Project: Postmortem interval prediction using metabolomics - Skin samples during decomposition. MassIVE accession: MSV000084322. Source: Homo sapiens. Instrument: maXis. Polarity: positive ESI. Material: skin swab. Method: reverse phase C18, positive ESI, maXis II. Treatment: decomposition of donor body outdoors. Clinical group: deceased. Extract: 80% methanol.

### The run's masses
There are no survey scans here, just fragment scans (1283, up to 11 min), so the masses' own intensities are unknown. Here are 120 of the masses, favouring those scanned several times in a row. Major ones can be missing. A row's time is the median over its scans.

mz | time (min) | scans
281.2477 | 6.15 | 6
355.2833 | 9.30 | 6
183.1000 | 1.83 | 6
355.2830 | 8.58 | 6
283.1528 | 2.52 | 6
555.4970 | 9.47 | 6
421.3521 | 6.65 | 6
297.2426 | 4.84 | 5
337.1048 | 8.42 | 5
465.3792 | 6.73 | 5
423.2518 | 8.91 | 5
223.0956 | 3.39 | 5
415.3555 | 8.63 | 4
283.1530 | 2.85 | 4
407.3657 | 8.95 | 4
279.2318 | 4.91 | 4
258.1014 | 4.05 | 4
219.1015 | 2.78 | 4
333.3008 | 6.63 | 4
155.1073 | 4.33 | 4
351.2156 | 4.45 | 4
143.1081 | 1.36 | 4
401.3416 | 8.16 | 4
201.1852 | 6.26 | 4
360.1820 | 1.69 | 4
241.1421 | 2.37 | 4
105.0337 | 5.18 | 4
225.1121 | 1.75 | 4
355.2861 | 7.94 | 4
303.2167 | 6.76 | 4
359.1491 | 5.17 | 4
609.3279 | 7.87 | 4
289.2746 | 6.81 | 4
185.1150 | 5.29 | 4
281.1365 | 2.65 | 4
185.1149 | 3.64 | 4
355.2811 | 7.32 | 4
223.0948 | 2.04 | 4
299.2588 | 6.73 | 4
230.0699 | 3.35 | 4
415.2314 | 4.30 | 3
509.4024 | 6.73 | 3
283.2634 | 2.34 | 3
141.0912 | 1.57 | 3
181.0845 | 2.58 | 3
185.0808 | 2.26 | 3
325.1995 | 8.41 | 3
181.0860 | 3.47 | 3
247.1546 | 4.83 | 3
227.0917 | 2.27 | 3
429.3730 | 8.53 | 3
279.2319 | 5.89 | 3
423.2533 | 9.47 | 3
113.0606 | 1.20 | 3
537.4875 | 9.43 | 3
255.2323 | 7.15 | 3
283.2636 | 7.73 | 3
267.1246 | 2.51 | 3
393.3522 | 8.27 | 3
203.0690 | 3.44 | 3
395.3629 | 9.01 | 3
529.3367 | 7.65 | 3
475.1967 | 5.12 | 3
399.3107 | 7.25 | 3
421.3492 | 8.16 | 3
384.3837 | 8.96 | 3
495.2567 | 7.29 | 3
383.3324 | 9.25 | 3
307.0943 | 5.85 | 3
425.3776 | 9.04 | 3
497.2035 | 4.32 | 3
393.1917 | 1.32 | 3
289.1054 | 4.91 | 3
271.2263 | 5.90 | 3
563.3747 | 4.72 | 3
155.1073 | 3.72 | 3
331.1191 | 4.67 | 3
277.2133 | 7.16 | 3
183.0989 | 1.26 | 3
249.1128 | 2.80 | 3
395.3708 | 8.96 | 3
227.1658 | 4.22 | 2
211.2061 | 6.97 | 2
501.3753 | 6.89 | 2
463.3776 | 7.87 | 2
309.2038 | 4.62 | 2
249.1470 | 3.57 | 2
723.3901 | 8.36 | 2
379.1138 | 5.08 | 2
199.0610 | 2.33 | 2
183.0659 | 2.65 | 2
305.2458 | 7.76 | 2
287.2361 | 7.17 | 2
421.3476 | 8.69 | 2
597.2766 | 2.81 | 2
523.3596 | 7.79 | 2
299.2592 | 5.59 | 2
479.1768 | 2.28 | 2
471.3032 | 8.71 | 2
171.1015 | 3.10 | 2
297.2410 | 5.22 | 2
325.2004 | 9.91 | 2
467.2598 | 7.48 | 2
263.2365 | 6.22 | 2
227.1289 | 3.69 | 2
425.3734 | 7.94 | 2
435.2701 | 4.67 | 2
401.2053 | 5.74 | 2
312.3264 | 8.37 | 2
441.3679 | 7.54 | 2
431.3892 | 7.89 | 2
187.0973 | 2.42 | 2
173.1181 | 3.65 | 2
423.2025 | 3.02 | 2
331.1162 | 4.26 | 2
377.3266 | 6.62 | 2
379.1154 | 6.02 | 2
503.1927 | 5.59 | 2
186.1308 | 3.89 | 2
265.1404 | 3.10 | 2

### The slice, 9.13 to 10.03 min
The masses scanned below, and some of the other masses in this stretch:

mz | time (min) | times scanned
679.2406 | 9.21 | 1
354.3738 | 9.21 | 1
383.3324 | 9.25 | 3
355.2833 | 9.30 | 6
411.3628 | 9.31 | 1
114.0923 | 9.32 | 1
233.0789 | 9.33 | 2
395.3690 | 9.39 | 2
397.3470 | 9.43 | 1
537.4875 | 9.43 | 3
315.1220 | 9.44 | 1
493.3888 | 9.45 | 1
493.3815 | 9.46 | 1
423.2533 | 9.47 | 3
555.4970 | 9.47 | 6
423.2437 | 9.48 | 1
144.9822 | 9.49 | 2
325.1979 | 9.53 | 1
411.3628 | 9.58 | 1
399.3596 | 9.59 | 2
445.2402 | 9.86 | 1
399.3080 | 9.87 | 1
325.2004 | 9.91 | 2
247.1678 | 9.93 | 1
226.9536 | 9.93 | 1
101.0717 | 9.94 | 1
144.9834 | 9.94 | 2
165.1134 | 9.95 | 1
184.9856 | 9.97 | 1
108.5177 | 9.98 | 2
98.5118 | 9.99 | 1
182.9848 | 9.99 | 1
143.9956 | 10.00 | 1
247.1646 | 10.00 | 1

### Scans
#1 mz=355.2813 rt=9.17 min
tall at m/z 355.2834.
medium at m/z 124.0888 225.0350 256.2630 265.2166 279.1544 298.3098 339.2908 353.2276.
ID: Ion formula probably C21H39O4+. This scan alone may not settle the call.

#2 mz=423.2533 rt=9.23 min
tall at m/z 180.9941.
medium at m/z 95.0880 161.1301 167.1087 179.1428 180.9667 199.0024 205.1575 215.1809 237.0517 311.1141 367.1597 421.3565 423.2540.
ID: Ion formula probably C20H40O7P+. This scan alone may not settle the call. Some main peaks are unassigned, so the spectrum may be mixed.

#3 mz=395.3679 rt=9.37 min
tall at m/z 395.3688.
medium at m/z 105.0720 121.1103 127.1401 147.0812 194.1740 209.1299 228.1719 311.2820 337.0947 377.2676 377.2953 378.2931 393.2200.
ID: Ion formula probably C29H47+. This scan alone may not settle the call. Some main peaks are unassigned, so the spectrum may be mixed.

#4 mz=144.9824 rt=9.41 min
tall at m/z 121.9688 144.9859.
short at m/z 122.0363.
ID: Ion formula C5H2N2NaS+; adduct and structure open. This scan alone may not settle the call. Some main peaks are unassigned, so the spectrum may be mixed.

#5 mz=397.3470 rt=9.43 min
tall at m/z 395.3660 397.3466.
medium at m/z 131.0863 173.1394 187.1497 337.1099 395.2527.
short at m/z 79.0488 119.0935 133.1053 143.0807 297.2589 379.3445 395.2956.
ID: Ion formula probably C28H45O+. This scan alone may not settle the call.

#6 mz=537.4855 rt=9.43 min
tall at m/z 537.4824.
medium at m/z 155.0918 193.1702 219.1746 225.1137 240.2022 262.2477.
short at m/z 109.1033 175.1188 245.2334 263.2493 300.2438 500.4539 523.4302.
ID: Ion formula probably C34H65O4+. Another ion of the same compound would help confirm this.

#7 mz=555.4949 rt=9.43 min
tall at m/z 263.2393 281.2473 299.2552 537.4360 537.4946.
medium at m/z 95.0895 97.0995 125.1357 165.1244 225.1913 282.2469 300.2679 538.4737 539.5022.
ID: Ion formula probably C34H67O5+. Some main peaks are unassigned, so the spectrum may be mixed.

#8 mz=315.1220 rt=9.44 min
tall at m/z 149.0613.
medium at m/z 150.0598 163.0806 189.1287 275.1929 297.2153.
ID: [M+H]+ of C18H18O5, probably Diethylene glycol dibenzoate, O=C(OCCOCCOC(=O)c1ccccc1)c1ccccc1. This scan alone may not settle the call.
Annotated peaks:
  m/z 149.0613 C9H9O2+ (*CCOC(=O)c1ccccc1)
Chance of each structure for C18H18O5 [M+H]+:
  Diethylene glycol dibenzoate, O=C(OCCOCCOC(=O)c1ccccc1)c1ccccc1 0.74
  none of these 0.26

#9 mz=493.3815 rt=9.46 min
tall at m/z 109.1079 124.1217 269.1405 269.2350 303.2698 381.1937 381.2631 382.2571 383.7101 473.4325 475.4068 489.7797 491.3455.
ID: Ion formula probably C28H54NaO5+. This scan alone may not settle the call.

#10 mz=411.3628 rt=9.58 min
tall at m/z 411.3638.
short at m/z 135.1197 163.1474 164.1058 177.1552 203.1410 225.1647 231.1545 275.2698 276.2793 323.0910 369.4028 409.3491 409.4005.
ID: Ion formula probably C29H47O+. This scan alone may not settle the call.

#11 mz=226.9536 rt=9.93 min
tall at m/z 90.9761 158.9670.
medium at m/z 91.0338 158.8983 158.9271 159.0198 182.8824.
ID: Likely salt cluster ion.

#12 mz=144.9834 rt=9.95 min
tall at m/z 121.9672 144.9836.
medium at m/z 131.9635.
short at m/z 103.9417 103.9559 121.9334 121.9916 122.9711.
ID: Ion formula probably C5H2N2NaS+. This scan alone may not settle the call. Some main peaks are unassigned, so the spectrum may be mixed.

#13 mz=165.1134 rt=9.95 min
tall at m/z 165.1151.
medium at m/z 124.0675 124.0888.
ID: Ion formula probably C8H13N4+. This scan alone may not settle the call.

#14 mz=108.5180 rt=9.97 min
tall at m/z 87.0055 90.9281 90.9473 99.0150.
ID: Likely inorganic or metal-containing ion. This scan alone may not settle the call.

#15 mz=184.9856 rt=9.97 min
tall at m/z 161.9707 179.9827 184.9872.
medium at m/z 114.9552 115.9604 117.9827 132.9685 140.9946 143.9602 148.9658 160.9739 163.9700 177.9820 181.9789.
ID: Likely inorganic or metal-containing ion. This scan alone may not settle the call.

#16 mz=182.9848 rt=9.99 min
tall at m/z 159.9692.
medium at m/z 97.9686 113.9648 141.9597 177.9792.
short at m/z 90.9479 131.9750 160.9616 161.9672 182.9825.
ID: Likely inorganic or metal-containing ion.

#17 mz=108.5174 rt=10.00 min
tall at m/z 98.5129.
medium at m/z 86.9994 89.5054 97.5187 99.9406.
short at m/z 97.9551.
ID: Likely inorganic or metal-containing ion. This scan alone may not settle the call.

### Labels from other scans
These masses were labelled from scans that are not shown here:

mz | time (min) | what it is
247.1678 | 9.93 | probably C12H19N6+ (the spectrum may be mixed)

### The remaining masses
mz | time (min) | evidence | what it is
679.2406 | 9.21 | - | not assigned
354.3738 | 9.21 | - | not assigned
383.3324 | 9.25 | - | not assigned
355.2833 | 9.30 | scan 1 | tentatively C21H39O4+
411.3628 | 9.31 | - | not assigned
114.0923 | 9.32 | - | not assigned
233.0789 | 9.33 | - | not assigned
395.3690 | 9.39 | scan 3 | tentatively C29H47+ (the spectrum may be mixed)
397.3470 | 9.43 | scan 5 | tentatively C28H45O+
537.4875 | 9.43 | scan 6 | tentatively C34H65O4+
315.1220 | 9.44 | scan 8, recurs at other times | likely Diethylene glycol dibenzoate, C18H18O5 [M+H]+, usually a lab contaminant (perhaps background, or a peak's tail)
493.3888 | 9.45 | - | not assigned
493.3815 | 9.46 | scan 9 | tentatively C28H54NaO5+
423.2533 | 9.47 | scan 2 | tentatively C20H40O7P+ (the spectrum may be mixed)
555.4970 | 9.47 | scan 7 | tentatively C34H67O5+ (the spectrum may be mixed)
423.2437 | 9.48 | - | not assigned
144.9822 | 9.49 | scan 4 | probably C5H2N2NaS+ (the spectrum may be mixed)
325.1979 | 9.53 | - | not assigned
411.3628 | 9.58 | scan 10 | tentatively C29H47O+
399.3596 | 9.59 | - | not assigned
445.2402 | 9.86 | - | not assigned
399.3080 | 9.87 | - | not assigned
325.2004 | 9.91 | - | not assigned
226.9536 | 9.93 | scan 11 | probably a salt cluster ion
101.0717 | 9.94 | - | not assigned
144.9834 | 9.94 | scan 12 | tentatively C5H2N2NaS+ (the spectrum may be mixed)
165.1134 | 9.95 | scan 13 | tentatively C8H13N4+
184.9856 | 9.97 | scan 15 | probably an inorganic or metal-containing ion
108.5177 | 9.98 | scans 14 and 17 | probably an inorganic or metal-containing ion
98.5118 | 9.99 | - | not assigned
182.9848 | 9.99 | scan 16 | probably an inorganic or metal-containing ion
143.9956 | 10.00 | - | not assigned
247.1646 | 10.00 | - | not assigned